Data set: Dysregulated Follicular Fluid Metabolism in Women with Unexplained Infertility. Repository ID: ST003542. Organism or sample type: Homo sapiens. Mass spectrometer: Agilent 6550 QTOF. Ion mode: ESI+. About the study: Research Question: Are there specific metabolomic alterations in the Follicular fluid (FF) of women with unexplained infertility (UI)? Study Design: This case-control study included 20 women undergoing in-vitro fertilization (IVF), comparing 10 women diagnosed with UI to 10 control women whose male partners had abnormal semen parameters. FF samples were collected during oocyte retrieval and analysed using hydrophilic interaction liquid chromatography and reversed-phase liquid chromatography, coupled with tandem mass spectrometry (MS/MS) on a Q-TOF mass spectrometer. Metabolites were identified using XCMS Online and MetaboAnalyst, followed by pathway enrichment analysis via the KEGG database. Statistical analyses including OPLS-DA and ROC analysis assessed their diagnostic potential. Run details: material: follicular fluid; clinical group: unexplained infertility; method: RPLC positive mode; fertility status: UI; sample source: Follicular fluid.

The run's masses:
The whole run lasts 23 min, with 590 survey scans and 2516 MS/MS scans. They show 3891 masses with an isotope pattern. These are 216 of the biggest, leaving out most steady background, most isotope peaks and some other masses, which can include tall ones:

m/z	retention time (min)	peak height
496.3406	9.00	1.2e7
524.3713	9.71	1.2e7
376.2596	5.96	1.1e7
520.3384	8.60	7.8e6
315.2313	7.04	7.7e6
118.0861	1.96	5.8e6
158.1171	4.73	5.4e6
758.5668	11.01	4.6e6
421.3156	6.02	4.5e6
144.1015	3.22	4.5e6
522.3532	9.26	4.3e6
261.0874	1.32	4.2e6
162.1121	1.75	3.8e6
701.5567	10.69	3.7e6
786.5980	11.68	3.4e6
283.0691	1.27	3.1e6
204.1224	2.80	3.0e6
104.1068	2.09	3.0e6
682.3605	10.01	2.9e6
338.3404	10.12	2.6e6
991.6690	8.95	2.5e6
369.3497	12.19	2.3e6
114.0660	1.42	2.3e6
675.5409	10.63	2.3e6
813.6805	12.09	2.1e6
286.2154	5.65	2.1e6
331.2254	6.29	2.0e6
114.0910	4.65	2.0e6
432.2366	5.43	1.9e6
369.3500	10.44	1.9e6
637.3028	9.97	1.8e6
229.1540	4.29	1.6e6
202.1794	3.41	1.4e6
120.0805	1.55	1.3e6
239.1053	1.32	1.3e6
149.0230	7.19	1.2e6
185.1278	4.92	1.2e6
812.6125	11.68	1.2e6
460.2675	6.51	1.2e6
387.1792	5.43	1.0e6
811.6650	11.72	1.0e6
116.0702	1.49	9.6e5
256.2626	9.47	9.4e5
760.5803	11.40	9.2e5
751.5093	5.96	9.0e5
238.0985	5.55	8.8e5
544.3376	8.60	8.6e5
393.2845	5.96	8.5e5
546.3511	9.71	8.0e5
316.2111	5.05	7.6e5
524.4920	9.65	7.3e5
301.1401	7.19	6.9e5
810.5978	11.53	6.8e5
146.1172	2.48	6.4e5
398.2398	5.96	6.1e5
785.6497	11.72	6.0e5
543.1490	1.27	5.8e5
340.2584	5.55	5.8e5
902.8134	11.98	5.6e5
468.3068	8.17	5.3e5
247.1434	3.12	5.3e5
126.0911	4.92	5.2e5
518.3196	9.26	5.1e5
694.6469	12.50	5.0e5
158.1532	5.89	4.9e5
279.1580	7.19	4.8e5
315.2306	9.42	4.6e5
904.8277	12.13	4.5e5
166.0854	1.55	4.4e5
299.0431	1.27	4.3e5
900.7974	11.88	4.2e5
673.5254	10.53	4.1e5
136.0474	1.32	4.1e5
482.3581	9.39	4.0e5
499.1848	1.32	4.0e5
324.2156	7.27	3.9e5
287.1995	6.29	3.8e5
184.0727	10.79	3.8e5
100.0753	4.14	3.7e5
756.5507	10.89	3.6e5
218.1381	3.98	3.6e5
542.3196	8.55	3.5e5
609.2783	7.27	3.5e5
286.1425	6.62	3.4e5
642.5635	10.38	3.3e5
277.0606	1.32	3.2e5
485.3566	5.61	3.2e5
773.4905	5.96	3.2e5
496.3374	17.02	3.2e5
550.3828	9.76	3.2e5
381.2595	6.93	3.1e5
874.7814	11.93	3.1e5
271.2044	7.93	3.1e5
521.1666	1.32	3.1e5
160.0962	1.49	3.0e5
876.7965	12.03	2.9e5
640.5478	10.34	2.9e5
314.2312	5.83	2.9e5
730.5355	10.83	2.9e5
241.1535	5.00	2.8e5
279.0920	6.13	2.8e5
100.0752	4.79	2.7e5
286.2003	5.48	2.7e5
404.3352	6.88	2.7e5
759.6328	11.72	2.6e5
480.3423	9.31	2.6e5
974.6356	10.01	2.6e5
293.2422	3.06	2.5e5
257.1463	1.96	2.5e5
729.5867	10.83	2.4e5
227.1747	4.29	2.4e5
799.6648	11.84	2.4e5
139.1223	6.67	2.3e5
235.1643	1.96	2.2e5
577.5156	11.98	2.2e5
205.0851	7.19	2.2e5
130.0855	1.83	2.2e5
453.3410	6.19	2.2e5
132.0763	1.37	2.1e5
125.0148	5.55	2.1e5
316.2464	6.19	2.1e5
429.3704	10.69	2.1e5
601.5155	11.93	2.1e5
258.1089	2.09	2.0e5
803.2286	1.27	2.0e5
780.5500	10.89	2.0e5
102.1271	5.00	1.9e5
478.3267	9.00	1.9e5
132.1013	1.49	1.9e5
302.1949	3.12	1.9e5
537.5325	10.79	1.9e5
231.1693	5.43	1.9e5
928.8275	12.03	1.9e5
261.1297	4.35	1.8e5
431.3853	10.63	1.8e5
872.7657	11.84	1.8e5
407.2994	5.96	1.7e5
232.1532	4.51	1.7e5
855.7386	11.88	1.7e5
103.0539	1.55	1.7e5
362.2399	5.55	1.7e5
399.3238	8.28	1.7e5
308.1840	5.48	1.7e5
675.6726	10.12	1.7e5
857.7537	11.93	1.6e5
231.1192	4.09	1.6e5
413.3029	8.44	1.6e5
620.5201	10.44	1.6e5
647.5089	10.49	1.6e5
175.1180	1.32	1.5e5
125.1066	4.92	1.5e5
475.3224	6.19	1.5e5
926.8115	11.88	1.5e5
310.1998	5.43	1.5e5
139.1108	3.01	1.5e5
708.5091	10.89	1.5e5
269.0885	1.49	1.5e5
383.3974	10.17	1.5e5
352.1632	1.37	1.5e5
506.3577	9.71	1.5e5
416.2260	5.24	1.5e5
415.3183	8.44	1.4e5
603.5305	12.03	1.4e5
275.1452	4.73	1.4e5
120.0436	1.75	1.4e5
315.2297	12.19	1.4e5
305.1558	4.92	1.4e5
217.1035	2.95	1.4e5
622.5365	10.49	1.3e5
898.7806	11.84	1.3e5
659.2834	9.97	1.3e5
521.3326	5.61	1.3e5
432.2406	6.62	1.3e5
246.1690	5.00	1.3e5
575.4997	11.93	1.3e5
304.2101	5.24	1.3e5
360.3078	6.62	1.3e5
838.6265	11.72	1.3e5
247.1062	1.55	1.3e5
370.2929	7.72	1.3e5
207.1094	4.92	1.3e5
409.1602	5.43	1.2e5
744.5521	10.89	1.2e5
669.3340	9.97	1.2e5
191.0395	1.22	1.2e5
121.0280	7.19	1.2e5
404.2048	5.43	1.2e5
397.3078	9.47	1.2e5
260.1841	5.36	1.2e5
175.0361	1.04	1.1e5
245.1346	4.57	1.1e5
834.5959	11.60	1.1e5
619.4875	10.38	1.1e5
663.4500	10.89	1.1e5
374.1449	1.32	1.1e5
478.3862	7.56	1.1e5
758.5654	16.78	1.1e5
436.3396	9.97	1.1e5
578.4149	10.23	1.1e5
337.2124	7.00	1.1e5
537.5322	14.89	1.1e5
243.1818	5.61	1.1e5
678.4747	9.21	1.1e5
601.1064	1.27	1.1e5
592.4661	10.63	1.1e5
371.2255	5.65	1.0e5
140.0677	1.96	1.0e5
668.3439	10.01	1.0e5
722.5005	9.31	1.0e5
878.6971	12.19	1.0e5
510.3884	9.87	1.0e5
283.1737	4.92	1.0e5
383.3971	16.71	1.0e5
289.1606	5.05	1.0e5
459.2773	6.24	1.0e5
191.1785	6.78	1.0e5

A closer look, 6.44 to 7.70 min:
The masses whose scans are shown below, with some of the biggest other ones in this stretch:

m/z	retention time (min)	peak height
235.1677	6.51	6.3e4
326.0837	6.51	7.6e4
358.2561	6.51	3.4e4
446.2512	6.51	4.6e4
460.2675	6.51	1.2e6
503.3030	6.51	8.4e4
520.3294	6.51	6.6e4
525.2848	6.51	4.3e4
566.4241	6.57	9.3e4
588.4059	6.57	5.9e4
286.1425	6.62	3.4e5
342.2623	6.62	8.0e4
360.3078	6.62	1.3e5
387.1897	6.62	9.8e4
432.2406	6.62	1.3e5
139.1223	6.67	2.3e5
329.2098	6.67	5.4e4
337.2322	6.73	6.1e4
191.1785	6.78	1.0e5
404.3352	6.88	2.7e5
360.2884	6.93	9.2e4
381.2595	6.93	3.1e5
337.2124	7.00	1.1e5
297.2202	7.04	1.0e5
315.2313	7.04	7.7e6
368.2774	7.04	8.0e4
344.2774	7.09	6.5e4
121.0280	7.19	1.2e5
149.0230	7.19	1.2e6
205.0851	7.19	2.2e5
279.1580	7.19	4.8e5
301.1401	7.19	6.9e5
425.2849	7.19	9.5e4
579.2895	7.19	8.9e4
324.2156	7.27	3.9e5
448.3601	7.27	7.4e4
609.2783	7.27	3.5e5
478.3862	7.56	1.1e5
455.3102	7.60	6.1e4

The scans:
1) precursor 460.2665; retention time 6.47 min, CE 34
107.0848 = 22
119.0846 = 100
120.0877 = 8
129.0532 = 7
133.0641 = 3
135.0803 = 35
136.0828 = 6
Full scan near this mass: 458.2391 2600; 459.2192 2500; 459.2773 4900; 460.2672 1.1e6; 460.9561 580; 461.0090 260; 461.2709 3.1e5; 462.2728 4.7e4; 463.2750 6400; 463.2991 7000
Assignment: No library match. No confident formula. By mass alone: 119.0846 C9H11+, 107.0848 C8H11+.

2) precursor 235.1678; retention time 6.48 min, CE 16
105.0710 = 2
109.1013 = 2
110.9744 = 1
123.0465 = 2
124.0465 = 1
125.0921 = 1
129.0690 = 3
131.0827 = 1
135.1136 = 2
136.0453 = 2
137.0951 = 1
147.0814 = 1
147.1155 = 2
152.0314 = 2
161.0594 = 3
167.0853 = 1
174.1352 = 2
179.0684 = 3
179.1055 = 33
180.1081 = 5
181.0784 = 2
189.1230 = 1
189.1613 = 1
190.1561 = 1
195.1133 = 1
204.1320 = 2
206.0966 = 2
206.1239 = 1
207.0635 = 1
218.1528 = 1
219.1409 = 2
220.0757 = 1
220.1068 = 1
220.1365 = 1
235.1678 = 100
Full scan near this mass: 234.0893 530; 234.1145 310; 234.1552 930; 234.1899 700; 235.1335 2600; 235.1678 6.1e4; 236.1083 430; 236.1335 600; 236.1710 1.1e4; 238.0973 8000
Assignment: Ion C15H23O2+, likely [M+H]+ of C15H22O2; structure open. (p = 0.75)

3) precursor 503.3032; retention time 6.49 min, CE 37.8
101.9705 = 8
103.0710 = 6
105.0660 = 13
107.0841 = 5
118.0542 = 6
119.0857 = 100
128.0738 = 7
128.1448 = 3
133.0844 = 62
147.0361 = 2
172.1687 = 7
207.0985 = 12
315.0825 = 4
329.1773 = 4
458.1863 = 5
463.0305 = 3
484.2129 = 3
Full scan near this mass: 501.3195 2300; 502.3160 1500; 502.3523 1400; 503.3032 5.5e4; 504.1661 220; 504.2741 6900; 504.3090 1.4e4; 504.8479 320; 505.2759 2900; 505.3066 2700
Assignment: [M+H]+ of C22H46O12, probably undecaethylene glycol, OCCOCCOCCOCCOCCOCCOCCOCCOCCOCCOCCO. Another ion of the same compound would help confirm this. (p = 0.70)

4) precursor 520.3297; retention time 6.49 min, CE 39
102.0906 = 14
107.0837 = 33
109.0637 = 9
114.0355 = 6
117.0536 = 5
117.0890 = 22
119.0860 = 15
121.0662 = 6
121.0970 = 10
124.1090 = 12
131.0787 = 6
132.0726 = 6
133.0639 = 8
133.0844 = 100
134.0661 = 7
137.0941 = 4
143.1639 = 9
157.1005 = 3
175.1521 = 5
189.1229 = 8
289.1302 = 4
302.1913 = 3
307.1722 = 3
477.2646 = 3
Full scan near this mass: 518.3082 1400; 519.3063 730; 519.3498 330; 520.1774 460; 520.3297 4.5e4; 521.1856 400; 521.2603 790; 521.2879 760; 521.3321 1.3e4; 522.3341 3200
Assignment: Appears at about the same time as scan 3, and the two masses fit one molecule, C22H46O12, as [M+H]+ there and [M+NH4]+ here. [M+NH4]+ of C22H46O12, probably undecaethylene glycol, OCCOCCOCCOCCOCCOCCOCCOCCOCCOCCOCCO. (p = 0.82).
Candidates for C22H46O12 [M+NH4]+, with the chance of each:
  undecaethylene glycol, OCCOCCOCCOCCOCCOCCOCCOCCOCCOCCOCCO: 0.82
  none of these: 0.18

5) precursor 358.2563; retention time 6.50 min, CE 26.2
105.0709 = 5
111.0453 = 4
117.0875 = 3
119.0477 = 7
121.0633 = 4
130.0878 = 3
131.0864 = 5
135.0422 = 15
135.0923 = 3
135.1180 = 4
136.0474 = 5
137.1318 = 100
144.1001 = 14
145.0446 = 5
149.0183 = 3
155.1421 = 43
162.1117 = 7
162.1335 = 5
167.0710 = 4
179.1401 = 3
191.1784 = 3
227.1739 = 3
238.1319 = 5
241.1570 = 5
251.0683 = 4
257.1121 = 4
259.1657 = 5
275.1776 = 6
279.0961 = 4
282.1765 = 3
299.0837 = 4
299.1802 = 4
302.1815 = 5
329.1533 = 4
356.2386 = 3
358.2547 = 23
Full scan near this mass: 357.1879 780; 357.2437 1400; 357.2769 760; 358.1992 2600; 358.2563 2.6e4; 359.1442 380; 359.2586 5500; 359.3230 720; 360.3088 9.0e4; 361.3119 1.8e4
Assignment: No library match. Formula candidates: C19H36NO5+, score 0.17. By mass alone: 162.1117 C7H16NO3+, 155.1421 C10H19O+, 137.1318 C10H17+.

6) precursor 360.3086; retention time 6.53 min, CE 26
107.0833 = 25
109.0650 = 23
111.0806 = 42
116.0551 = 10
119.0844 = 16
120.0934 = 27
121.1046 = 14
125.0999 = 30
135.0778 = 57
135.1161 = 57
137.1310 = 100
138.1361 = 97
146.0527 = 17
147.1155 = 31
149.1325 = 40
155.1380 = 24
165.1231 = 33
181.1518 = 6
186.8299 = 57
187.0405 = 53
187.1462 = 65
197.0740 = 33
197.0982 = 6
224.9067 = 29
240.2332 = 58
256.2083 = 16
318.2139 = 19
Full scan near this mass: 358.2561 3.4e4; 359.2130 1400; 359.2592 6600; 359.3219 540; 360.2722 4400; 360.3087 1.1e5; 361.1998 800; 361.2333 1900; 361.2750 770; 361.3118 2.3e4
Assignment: Best ion formula, uncertain: C20H42NO4+. The call may need more than this one scan.

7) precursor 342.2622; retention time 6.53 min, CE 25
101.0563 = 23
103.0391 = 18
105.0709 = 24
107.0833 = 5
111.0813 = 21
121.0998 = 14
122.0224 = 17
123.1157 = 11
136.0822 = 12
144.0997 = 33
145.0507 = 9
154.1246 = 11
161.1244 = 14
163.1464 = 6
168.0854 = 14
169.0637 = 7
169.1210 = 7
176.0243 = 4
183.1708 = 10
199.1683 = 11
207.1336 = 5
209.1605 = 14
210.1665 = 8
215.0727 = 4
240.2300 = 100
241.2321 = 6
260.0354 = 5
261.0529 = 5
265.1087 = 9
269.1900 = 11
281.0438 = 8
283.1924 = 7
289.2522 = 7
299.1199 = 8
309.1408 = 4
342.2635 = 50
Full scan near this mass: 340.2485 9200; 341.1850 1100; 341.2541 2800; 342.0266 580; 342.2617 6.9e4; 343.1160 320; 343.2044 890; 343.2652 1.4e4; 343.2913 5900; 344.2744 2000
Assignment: Best ion formula, uncertain: C19H36NO4+.

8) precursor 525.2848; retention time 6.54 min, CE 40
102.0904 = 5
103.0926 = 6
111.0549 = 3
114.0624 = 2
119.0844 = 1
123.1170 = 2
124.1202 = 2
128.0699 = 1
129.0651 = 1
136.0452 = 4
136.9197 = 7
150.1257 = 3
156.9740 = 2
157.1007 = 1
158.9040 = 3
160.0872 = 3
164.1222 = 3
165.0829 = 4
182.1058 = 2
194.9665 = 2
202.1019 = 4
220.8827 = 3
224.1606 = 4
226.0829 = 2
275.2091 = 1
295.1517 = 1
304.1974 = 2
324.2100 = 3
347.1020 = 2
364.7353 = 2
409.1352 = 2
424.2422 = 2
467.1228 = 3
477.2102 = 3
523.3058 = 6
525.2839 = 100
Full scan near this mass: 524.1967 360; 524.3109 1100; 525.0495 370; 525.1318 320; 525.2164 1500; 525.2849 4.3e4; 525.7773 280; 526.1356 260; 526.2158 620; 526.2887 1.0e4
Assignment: Elutes with scan 3, and together they fit one molecule, C22H46O12, as [M+H]+ there and [M+Na]+ here. The ion is then C22H46NaO12+.

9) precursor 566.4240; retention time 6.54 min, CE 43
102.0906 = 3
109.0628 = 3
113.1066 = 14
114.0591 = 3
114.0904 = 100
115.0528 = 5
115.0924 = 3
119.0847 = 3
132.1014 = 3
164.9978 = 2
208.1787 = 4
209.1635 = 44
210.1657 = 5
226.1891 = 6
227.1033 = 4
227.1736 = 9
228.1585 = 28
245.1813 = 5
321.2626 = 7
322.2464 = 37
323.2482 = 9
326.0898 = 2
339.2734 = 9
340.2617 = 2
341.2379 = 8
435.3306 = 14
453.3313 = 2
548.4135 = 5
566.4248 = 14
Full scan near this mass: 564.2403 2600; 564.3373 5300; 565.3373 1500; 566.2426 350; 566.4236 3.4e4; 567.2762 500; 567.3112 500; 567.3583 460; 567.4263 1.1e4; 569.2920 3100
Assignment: Best ion formula, uncertain: C30H56N5O5+. The call may need more than this one scan. (p = 0.61).
Candidates for C30H55N5O5 [M+H]+, with the chance of each:
  CC(C)CC1NC(=O)C(CC(C)C)NC(=O)C(CC(C)C)NC(=O)C(CC(C)C)NC(=O)C(CC(C)C)NC1=O: 0.19
  Viscumamide, CCC(C)C1NC(=O)C(CC(C)C)NC(=O)C(C(C)CC)NC(=O)C(CC(C)C)NC(=O)C(CC(C)C)NC1=O: 0.08
  Clavatustide C, CCC(C)C1NC(=O)C(CC(C)C)NC(=O)C(CC(C)C)NC(=O)C(CC(C)C)NC(=O)C(C(C)CC)NC1=O: 0.04
  none of these: 0.69

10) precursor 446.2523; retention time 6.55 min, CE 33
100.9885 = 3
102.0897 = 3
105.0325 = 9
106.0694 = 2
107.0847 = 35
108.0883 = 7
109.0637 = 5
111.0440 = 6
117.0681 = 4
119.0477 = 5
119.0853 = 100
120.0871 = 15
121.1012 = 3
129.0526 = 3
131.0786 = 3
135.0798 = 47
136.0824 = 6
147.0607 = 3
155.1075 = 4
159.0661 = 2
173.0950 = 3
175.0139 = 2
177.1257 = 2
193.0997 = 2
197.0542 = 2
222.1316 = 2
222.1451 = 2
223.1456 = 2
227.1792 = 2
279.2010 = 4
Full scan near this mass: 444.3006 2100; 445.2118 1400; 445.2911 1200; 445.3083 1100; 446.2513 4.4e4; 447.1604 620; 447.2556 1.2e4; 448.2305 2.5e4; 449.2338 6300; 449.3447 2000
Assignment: Ion C25H36NO6+, likely [M+NH4]+ of C25H32O6; structure open. This scan alone may not settle the call. (p = 0.84).
Candidates for C25H32O6 [M+NH4]+, with the chance of each:
  Cc1ccc(C2OC(C(O)CO)C3OC(c4ccc(C)c(C)c4)OC(C)C3O2)cc1C: 0.12
  Cc1ccc(C2OC3COC(c4ccc(C(C)C)cc4)OC3C(C(O)CO)O2)cc1C: 0.08
  Cc1ccc(C2OCC3OC(c4ccc(C(C)C)cc4)OC(C(O)CO)C3O2)cc1C: 0.05
  none of these: 0.75

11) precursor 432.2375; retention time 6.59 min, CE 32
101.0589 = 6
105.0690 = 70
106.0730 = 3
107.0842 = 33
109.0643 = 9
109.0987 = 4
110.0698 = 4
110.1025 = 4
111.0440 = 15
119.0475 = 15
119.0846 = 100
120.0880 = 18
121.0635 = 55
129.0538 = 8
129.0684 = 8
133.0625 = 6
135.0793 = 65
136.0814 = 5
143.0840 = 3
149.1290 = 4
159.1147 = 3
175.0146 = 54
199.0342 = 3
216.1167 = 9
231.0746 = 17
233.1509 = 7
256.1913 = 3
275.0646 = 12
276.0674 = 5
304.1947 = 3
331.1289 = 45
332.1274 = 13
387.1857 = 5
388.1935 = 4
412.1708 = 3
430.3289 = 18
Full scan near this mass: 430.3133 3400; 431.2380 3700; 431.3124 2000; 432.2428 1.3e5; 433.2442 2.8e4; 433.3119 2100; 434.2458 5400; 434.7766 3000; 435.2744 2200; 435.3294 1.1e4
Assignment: Ion C24H34NO6+, likely [M+NH4]+ of C24H30O6; structure open. This scan alone may not settle the call. (p = 0.75)

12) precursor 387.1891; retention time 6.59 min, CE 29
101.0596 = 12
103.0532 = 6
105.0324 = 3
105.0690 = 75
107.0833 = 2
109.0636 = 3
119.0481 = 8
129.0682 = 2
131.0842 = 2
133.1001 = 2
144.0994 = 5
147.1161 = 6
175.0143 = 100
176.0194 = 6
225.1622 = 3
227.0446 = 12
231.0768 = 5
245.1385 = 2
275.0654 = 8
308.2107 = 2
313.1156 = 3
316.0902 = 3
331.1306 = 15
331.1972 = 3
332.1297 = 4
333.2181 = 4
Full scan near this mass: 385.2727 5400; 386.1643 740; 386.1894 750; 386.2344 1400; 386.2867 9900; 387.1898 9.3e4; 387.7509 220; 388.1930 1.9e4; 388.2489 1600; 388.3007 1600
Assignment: Best ion formula, uncertain: C21H27N2O5+. This scan alone may not settle the call.

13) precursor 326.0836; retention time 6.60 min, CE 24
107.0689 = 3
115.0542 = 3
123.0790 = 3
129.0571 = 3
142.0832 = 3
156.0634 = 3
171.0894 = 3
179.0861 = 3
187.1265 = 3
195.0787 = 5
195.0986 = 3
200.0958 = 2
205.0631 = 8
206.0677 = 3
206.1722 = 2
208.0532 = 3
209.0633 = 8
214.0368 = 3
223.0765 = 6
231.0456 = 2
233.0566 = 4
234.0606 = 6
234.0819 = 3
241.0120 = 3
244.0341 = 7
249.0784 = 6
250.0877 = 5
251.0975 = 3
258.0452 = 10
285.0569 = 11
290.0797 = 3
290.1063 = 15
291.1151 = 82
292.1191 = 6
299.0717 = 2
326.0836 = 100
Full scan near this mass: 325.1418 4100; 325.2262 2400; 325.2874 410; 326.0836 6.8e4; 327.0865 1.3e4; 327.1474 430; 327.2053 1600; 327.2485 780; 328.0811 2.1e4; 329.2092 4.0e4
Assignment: [M+H]+ of C18H13ClFN3, probably Midazolam, Cc1ncc2n1-c1ccc(Cl)cc1C(c1ccccc1F)=NC2. (p = 0.78).
Candidates for C18H13ClFN3 [M+H]+, with the chance of each:
  Midazolam, Cc1ncc2n1-c1ccc(Cl)cc1C(c1ccccc1F)=NC2: 0.78
  none of these: 0.22

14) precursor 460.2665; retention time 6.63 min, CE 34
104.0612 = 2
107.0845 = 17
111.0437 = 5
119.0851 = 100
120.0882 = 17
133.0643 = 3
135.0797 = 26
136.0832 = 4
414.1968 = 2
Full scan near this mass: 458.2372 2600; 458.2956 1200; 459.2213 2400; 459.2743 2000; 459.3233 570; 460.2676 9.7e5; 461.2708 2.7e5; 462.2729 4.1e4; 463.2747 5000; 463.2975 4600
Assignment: Best ion formula, uncertain: C26H38NO6+. This scan alone may not settle the call. (p = 0.70)

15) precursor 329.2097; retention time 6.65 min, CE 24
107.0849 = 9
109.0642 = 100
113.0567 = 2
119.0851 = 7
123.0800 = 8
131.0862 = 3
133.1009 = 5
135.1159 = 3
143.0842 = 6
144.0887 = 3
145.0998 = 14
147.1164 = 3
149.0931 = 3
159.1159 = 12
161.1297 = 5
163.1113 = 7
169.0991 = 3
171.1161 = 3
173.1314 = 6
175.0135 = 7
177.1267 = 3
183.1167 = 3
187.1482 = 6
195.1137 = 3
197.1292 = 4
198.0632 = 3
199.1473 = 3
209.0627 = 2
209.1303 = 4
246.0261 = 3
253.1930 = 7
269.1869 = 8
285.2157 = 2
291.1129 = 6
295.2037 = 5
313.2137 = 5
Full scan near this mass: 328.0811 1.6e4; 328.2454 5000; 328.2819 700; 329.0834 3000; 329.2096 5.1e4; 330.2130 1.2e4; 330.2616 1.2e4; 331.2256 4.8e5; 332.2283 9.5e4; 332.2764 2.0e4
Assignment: Ion C21H29O3+, likely [M+H]+ of C21H28O3; structure open. (p = 0.74). Likely class: Steroids and steroid derivatives.
Candidates, with the chance of each:
  CC(=O)C12OC1CC1C3CCC4=CC(=O)CCC4(C)C3CCC12C as [M+H]+: 0.22
  CC12CCC(=O)C=C1CCC1C2CCC2(C)C1CCC21OCC1=O as [M+H]+: 0.12
  CC(=O)C1(OO)CCC2C3CCC4=CC(=O)CCC4(C)C3CCC21C as [M+H-H2O]+: 0.06
  21-Hydroxypregna-4,16-diene-3,20-dione, CC12CCC(=O)C=C1CCC1C2CCC2(C)C(C(=O)CO)=CCC12 as [M+H]+: 0.05
  none of these: 0.55

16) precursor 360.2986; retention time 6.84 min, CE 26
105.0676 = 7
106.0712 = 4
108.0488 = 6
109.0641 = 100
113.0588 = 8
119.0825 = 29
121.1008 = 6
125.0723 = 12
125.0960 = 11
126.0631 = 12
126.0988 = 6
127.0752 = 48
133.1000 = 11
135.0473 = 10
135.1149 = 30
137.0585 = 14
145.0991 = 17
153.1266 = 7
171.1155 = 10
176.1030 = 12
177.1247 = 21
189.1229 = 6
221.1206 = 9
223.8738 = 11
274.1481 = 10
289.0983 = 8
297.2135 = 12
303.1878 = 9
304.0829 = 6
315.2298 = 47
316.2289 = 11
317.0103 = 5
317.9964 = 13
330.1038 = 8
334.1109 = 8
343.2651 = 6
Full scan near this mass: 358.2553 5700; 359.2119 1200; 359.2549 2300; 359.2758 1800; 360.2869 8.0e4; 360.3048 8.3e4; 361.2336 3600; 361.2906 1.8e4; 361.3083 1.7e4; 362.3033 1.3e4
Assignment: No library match. No confident formula. By mass alone: 171.1155 C13H15+, 133.1000 C10H13+, 127.0752 C7H11O2+, 125.0960 C8H13O+, 109.0641 C7H9O+.

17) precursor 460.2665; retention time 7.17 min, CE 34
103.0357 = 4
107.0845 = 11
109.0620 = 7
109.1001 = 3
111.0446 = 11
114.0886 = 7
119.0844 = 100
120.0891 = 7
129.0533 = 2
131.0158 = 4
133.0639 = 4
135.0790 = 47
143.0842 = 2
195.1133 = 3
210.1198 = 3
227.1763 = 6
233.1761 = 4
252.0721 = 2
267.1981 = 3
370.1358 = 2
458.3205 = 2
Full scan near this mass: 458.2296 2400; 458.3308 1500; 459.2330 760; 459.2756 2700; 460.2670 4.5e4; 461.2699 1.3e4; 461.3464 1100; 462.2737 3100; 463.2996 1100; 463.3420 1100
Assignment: Best ion formula, uncertain: C26H38NO6+. (p = 0.72)

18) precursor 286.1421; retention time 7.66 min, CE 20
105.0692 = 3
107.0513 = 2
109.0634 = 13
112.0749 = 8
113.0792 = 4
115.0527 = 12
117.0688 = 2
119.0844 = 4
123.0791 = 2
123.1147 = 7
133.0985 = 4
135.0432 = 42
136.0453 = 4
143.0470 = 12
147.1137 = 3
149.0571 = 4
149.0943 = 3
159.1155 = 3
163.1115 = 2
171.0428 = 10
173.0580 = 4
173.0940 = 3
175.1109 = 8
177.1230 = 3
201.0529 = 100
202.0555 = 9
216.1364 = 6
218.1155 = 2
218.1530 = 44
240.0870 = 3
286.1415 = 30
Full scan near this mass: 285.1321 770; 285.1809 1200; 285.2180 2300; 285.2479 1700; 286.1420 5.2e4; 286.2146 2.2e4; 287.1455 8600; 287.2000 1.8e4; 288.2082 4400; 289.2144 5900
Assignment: Formula C17H19NO3, ion [M+H]+. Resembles Piperine (O=C(C=CC=Cc1ccc2c(c1)OCO2)N1CCCCC1) but not peak for peak; possibly an isomer.

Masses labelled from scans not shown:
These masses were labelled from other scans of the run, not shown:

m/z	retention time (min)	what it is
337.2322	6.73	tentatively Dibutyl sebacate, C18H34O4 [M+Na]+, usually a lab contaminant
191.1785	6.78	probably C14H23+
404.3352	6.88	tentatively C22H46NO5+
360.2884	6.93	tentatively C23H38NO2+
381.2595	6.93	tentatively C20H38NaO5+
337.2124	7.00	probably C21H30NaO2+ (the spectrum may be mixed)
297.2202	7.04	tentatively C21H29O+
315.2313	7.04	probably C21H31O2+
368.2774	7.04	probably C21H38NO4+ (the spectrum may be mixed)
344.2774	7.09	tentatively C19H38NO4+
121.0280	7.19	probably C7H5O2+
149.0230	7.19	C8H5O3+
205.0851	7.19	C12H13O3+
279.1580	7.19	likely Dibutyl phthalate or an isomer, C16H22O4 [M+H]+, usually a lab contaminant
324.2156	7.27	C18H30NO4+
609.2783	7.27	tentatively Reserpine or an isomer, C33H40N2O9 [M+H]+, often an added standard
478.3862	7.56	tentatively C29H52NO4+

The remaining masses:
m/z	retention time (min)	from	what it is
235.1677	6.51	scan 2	probably C15H22O2 [M+H]+
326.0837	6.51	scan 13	likely Midazolam, C18H13ClFN3 [M+H]+
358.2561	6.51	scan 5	not assigned
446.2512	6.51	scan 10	probably C25H32O6 [M+NH4]+
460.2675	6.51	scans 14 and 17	tentatively C26H38NO6+
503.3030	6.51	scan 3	likely undecaethylene glycol, C22H46O12 [M+H]+, usually a lab contaminant
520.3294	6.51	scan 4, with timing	probably [M+NH4]+ of the molecule that gives 503.3030 (likely undecaethylene glycol), usually a lab contaminant
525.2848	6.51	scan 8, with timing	probably [M+Na]+ of the molecule that gives 503.3030 (likely undecaethylene glycol), usually a lab contaminant
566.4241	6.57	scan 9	tentatively C30H56N5O5+
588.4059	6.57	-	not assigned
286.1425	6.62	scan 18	tentatively Piperine or an isomer, C17H19NO3 [M+H]+
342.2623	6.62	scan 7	tentatively C19H36NO4+
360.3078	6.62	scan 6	tentatively C20H42NO4+
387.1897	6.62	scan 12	tentatively C21H27N2O5+
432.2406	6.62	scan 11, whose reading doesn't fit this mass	not assigned
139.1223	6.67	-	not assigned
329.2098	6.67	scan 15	probably C21H28O3 [M+H]+
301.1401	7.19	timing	probably [M+Na]+ of the molecule that gives 279.1580 (likely Dibutyl phthalate or an isomer), usually a lab contaminant
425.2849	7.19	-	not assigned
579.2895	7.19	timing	probably [2M+Na]+ of the molecule that gives 279.1580 (likely Dibutyl phthalate or an isomer), usually a lab contaminant
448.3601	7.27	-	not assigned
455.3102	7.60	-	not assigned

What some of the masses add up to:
- At 6.51 min, 3 masses probably come from one molecule, likely undecaethylene glycol (C22H46O12), usually a lab contaminant: 503.3030 [M+H]+, 525.2848 [M+Na]+ and 520.3294 [M+NH4]+.
- At 7.19 min, 3 masses probably come from one molecule, likely Dibutyl phthalate or an isomer (C16H22O4), usually a lab contaminant: 279.1580 [M+H]+, 301.1401 [M+Na]+ and 579.2895 [2M+Na]+.